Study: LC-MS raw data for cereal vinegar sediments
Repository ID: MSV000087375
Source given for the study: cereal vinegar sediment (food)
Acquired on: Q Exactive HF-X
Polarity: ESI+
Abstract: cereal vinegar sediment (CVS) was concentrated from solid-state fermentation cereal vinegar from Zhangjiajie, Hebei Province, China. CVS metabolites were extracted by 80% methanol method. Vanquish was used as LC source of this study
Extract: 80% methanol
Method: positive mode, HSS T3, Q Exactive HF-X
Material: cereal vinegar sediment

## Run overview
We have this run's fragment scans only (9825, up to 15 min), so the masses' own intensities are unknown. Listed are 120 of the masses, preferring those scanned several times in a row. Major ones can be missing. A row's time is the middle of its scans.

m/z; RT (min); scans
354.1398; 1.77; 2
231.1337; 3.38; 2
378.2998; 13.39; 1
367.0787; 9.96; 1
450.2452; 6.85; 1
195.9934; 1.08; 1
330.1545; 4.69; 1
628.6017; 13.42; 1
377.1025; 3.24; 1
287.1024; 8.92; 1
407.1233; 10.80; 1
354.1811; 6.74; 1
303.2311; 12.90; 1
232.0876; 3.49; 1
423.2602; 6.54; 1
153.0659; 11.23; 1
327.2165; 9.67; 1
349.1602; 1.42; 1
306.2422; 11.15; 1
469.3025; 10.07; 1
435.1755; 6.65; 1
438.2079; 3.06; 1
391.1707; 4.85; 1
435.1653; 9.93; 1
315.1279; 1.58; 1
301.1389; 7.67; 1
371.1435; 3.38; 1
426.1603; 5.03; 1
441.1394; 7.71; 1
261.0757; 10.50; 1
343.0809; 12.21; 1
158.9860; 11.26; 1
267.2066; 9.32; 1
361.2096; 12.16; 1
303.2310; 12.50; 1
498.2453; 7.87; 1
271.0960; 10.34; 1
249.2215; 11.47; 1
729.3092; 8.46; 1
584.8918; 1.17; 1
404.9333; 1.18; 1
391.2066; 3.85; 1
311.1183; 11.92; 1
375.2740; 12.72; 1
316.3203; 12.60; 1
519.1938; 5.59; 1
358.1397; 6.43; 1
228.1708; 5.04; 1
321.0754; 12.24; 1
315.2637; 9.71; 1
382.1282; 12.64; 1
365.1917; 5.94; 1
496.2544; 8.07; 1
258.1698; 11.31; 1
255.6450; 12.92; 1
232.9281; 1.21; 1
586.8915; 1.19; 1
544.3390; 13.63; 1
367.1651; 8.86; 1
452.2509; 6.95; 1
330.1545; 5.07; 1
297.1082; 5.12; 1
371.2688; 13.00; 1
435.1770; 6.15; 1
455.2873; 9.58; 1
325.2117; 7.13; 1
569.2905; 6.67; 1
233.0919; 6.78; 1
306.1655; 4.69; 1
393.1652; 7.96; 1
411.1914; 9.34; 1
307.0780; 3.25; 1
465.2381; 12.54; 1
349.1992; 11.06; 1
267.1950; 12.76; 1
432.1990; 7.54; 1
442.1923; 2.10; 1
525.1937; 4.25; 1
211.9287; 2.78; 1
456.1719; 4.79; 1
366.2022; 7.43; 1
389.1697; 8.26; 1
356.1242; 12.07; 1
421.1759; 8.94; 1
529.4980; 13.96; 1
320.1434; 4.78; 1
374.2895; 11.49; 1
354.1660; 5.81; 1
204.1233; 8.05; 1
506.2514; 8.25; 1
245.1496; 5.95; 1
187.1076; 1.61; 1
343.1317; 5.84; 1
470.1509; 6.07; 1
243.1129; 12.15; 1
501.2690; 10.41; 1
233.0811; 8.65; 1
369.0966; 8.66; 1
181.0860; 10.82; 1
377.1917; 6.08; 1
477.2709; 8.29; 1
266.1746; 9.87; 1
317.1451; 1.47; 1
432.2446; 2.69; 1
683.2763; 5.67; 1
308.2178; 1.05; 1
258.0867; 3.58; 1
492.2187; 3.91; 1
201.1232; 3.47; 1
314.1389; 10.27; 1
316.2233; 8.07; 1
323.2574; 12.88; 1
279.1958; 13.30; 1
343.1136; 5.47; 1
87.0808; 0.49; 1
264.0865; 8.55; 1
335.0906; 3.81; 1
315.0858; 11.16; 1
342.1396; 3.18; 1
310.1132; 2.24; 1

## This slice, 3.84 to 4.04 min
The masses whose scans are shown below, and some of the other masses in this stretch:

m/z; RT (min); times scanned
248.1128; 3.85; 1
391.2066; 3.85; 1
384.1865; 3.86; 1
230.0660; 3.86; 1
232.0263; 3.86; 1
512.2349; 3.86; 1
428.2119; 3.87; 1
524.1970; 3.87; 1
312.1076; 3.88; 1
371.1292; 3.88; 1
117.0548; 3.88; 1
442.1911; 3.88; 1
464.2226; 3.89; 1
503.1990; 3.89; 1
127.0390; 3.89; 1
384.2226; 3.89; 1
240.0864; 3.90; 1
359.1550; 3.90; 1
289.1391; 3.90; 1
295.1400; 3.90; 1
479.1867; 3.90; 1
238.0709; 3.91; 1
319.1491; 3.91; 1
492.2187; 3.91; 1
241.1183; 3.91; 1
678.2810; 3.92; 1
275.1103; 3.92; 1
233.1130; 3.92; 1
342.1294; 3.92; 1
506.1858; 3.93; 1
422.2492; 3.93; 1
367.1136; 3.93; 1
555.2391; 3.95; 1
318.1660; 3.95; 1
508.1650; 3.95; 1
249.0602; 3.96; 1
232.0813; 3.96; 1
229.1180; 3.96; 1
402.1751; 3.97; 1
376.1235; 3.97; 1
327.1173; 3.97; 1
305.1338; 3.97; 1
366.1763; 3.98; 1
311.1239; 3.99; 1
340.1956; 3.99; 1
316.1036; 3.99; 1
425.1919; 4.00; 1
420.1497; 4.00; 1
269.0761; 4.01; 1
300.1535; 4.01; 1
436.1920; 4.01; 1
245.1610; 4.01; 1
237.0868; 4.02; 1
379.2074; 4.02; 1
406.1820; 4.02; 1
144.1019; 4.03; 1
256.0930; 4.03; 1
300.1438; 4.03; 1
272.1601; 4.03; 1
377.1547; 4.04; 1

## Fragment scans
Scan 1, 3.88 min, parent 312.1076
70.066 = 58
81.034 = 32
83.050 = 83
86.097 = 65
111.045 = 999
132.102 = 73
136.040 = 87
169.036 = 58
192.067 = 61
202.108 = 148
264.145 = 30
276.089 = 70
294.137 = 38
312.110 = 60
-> The ion is C14H18NO7+.

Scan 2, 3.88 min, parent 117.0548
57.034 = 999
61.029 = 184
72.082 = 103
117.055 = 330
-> Assigned ions: 61.029 C2H5O2+, 57.034 C3H5O+. The ion is C5H9O3+.

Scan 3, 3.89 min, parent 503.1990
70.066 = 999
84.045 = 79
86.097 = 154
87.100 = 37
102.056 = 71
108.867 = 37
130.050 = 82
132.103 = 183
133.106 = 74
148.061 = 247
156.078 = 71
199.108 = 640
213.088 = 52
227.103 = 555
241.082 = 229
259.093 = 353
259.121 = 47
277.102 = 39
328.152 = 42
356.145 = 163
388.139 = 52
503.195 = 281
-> Fragment formulas: 259.093 C10H15N2O6+, 227.103 C10H15N2O4+, 199.108 C9H15N2O3+, 70.066 C4H8N+. Ion C20H31N4O11+, likely [M+H]+ of C20H30N4O11; structure open.

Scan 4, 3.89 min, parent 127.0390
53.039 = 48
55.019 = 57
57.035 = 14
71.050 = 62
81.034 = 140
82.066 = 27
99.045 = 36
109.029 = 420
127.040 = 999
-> The ion is C6H7O3+. Possibly formed in the source.

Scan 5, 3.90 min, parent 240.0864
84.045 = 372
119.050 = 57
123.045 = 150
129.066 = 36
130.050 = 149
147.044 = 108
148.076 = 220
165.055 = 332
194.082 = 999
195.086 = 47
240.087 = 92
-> Assigned ions: 194.082 C10H12NO3+, 165.055 C9H9O3+, 148.076 C9H10NO+, 84.045 C4H6NO+. Ion C11H14NO5+, likely [M+H]+ of C11H13NO5; structure open. Class: Carboxylic acids and derivatives.
Possible structures for C11H13NO5 [M+H]+ (probability): 21% 2-(carboxymethylamino)-3-(4-hydroxyphenyl)propanoic acid, O=C(O)CNC(Cc1ccc(O)cc1)C(=O)O; 79% other

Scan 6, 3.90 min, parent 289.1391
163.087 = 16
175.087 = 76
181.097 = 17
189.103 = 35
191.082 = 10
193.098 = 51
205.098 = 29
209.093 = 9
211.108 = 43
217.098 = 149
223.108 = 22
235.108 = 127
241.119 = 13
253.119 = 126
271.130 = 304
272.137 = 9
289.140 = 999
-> Assigned ions: 271.130 C12H19N2O5+, 253.119 C12H17N2O4+, 235.108 C12H15N2O3+, 217.098 C12H13N2O2+. Ion C12H21N2O6+, likely [M+H]+ of C12H20N2O6; structure open. Class: Diazines.
Possible structures for C12H20N2O6 [M+H]+ (probability): 13% 4-[6-(2,3,4-trihydroxybutyl)pyrazin-2-yl]butane-1,2,3-triol, OCC(O)C(O)Cc1cncc(CC(O)C(O)CO)n1; 9% 1-[5-(3,4-dihydroxybutyl)pyrazin-2-yl]butane-1,2,3,4-tetrol, OCC(O)CCc1cnc(C(O)C(O)C(O)CO)cn1; 6% 4-[5-(2,3,4-trihydroxybutyl)pyrazin-2-yl]butane-1,2,3-triol, OCC(O)C(O)Cc1cnc(CC(O)C(O)CO)cn1 (in silico); 3% 1-[5-(4,4-dihydroxybutyl)pyrazin-2-yl]butane-1,2,3,4-tetrol, OCC(O)C(O)C(O)c1cnc(CCCC(O)O)cn1; 69% other

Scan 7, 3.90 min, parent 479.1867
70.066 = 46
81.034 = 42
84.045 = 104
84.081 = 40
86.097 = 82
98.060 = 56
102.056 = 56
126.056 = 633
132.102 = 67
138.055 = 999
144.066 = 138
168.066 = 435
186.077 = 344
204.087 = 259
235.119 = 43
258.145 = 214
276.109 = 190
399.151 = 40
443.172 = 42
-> Mass differences fit C8H13NO5 to 276.109. Fragment formulas: 186.077 C8H12NO4+, 168.066 C8H10NO3+, 138.055 C7H8NO2+, 126.056 C6H8NO2+. Likely (NAG)(NAM)-None, CC(=O)NC1C(OC2C(CO)OC(O)C(NC(C)=O)C2OC(C)C(=O)O)OC(CO)C(O)C1O or a close isomer (C19H32N2O13, [M+H-H2O]+). Class: Organooxygen compounds.
Possible structures (probability): 24% (NAG)(NAM)-None, CC(=O)NC1C(OC2C(CO)OC(O)C(NC(C)=O)C2OC(C)C(=O)O)OC(CO)C(O)C1O as [M+H-H2O]+; 7% (NAG)(anNAM)-None, CC(=O)NC1C(OC2C3COC(O3)C(NC(C)=O)C2OC(C)C(=O)O)OC(CO)C(O)C1O as [M+H]+; 7% beta-MurNAc-(1->4)-GlcpNAc, CC(=O)NC1C(O)OC(CO)C(OC2OC(CO)C(O)C(OC(C)C(=O)O)C2NC(C)=O)C1O as [M+H-H2O]+; 3% CC(=O)NC1C(OC(=O)C(C)OC2C(O)C(CO)OC(O)C2NC(C)=O)OC(CO)C(O)C1O as [M+H-H2O]+; 59% other

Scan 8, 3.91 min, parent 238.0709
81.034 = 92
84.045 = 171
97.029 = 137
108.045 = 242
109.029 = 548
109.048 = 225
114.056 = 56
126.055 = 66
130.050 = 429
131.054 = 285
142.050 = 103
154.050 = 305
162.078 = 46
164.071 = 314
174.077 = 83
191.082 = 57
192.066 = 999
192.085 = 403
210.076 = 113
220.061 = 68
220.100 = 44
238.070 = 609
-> Fragments: 192.066 C10H10NO3+, 130.050 C5H8NO3+, 109.029 C6H5O2+. The ion is C11H12NO5+. Class: Carboxylic acids and derivatives.

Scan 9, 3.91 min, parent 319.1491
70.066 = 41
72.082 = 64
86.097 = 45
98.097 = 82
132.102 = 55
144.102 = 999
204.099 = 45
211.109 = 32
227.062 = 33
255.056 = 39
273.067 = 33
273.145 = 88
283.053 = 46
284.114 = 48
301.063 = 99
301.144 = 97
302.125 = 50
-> Assigned product ions: 273.145 C12H21N2O5+, 144.102 C7H14NO2+. Ion C13H23N2O7+, likely [M+H]+ of C13H22N2O7; structure open. Class: Carboxylic acids and derivatives.

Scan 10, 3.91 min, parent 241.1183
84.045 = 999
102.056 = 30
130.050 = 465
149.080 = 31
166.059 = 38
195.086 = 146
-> Fragments: 130.050 C5H8NO3+, 84.045 C4H6NO+. Ion C11H17N2O4+, likely [M+H]+ of C11H16N2O4; structure open. Class: Carboxylic acids and derivatives.

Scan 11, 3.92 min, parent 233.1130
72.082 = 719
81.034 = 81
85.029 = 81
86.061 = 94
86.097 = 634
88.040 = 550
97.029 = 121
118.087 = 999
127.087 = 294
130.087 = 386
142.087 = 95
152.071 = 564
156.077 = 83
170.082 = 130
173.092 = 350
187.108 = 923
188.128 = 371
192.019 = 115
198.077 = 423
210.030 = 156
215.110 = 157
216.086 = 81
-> Assigned product ions: 187.108 C8H15N2O3+, 152.071 C8H10NO2+, 118.087 C5H12NO2+, 88.040 C3H6NO2+, 86.097 C5H12N+, 72.082 C4H10N+. Ion C9H17N2O5+, likely [M+H]+ of C9H16N2O5; structure open. Class: Carboxylic acids and derivatives.
Possible structures for C9H16N2O5 [M+H]+ (probability): 18% Aspartyl-Valine, CC(C)C(NC(=O)C(N)CC(=O)O)C(=O)O; 82% other

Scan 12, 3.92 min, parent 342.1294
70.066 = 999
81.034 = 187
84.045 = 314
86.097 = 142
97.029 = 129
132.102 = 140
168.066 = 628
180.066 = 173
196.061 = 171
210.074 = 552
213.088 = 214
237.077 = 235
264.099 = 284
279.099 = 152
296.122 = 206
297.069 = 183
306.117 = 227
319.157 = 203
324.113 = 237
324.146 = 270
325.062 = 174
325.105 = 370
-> Assigned product ions: 325.105 C14H17N2O7+, 168.066 C8H10NO3+, 70.066 C4H8N+. Best ion formula, uncertain: C14H20N3O7+.

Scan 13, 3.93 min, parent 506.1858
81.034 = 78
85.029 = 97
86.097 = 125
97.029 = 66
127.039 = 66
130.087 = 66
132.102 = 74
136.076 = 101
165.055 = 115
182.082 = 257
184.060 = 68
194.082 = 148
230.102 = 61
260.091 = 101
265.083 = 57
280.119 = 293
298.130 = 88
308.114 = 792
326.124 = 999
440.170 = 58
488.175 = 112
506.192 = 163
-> Assigned ions: 326.124 C15H20NO7+, 308.114 C15H18NO6+. Ion C21H32NO13+, likely [M+H]+ of C21H31NO13; structure open.

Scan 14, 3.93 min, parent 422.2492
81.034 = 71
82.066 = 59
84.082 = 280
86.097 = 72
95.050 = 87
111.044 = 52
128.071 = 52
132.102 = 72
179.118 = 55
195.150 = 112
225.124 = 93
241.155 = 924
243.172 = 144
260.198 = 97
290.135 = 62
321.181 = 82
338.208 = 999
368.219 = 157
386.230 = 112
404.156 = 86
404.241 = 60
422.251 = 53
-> Peaks explained: 368.219 C18H30N3O5+, 338.208 C17H28N3O4+, 241.155 C12H21N2O3+, 84.082 C5H10N+. Ion C18H36N3O8+, likely [M+H]+ of C18H35N3O8; structure open. Class: Carboxylic acids and derivatives.

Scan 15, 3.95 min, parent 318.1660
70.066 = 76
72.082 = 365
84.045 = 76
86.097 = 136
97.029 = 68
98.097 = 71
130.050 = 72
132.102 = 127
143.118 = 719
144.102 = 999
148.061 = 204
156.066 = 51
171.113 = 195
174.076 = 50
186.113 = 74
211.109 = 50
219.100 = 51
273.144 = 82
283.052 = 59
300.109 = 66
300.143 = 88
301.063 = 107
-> Ion C13H24N3O6+, likely [M+H]+ of C13H23N3O6; structure open.

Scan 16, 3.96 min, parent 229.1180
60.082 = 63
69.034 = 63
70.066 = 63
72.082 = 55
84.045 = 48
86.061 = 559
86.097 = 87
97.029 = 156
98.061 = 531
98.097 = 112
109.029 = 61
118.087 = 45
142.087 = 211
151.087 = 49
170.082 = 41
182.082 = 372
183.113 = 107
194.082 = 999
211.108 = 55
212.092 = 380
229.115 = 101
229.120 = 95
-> Fragments: 212.092 C10H14NO4+, 194.082 C10H12NO3+, 182.082 C9H12NO3+, 142.087 C7H12NO2+, 98.061 C5H8NO+, 86.061 C4H8NO+. The ion is C10H17N2O4+.

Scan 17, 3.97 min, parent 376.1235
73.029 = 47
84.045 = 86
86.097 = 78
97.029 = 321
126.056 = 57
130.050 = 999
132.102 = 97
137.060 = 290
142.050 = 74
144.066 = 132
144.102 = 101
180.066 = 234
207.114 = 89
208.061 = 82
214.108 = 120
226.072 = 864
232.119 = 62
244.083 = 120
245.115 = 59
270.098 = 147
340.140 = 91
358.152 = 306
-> Peaks explained: 226.072 C10H12NO5+, 97.029 C5H5O2+. Formula only (level 4): ion C15H22NO10+; adduct uncertain.

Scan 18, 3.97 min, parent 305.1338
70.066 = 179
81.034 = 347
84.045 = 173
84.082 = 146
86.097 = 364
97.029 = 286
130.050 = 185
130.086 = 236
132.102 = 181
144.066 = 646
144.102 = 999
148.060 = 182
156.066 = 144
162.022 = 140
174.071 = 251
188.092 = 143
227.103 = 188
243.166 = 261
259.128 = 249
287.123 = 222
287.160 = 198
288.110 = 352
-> Mass differences fit NH3 to 288.110. Best ion formula, uncertain: C12H21N2O7+. This scan alone may not settle the call.

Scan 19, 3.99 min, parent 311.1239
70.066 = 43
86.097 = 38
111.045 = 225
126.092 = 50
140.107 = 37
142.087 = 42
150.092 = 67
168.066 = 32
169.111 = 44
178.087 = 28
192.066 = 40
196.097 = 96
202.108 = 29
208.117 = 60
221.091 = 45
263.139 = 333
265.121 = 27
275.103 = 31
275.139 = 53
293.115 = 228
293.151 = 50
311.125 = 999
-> Fragment formulas: 293.115 C14H17N2O5+, 111.045 C6H7O2+. Formula C14H18N2O6 ([M+H]+), rings plus double bonds: 7. No structure assigned.

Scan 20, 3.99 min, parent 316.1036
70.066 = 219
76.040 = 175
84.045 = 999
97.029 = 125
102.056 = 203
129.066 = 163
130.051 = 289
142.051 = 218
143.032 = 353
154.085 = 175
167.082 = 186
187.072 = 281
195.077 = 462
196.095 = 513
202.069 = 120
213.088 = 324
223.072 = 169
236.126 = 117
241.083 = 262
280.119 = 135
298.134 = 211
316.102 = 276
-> Low-mass fragments fit 142.051 C6H8NO3+, 130.051 C5H8NO3+, 102.056 C4H8NO2+, 84.045 C4H6NO+, 70.066 C4H8N+. Often a marker: 84.045 (glutamate or glutamine fragment), 70.066 (proline immonium); isomers are possible.

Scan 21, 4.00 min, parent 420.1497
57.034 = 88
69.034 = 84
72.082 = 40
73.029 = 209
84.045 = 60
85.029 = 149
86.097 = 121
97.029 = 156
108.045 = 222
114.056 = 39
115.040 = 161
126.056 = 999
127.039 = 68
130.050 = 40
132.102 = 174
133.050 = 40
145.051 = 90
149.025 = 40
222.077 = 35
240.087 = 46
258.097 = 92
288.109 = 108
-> Fragment formulas: 132.102 C6H14NO2+, 126.056 C6H8NO2+, 115.040 C5H7O3+, 108.045 C6H6NO+, 97.029 C5H5O2+, 73.029 C3H5O2+. The ion is C17H26NO11+.

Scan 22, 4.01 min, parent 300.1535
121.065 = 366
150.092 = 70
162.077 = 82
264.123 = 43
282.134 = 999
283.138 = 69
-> Unknown.

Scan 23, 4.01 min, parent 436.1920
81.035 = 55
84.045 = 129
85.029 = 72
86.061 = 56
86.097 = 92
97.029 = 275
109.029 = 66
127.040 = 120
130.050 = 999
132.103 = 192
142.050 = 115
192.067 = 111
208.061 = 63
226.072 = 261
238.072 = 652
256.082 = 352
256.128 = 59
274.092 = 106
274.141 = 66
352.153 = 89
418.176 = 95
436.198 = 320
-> Assigned product ions: 238.072 C11H12NO5+, 130.050 C5H8NO3+. Best ion formula, uncertain: C17H30N3O10+.

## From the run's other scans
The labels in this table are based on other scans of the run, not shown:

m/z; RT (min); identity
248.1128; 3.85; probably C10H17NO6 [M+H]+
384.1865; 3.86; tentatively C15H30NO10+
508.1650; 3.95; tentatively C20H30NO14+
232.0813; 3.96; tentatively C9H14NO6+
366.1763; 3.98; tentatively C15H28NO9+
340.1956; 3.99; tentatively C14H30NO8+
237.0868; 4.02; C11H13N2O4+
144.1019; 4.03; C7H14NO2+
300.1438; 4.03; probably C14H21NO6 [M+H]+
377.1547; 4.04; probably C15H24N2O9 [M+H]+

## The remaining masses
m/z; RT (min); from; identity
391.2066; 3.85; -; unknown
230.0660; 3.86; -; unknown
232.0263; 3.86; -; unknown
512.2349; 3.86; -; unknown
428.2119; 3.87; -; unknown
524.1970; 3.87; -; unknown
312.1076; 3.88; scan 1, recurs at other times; C14H18NO7+ (perhaps background, or a peak's tail)
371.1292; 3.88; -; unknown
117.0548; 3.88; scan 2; C5H9O3+
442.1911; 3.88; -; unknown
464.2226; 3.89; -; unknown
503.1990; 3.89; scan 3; probably C20H30N4O11 [M+H]+
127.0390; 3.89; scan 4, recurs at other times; C6H7O3+ (perhaps background, or a peak's tail)
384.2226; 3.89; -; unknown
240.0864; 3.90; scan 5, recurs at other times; probably C11H13NO5 [M+H]+ (perhaps background, or a peak's tail)
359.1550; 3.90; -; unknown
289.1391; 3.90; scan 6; probably C12H20N2O6 [M+H]+
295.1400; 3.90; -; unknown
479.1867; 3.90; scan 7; likely (NAG)(NAM)-None or an isomer, C19H32N2O13 [M+H-H2O]+
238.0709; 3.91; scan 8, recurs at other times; C11H12NO5+ (perhaps background, or a peak's tail)
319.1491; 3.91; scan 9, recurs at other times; probably C13H22N2O7 [M+H]+ (perhaps background, or a peak's tail)
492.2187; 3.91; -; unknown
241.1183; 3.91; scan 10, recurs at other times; probably C11H16N2O4 [M+H]+ (perhaps background, or a peak's tail)
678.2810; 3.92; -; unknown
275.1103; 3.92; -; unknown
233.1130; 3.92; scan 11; probably C9H16N2O5 [M+H]+
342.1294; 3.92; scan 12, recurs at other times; tentatively C14H20N3O7+ (perhaps background, or a peak's tail)
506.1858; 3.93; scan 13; probably C21H31NO13 [M+H]+
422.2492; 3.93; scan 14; probably C18H35N3O8 [M+H]+
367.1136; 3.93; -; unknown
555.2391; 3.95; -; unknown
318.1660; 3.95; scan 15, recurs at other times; probably C13H23N3O6 [M+H]+ (perhaps background, or a peak's tail)
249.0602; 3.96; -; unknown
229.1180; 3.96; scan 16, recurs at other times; C10H17N2O4+ (perhaps background, or a peak's tail)
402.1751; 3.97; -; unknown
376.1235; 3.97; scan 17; C15H22NO10+
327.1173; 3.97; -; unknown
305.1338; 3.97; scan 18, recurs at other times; tentatively C12H21N2O7+ (perhaps background, or a peak's tail)
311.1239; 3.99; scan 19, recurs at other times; probably C14H18N2O6 [M+H]+ (perhaps background, or a peak's tail)
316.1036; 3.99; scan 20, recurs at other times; unknown (perhaps background, or a peak's tail)
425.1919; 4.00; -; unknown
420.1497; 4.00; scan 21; C17H26NO11+
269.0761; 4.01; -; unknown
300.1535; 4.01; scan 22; unknown
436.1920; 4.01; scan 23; tentatively C17H30N3O10+
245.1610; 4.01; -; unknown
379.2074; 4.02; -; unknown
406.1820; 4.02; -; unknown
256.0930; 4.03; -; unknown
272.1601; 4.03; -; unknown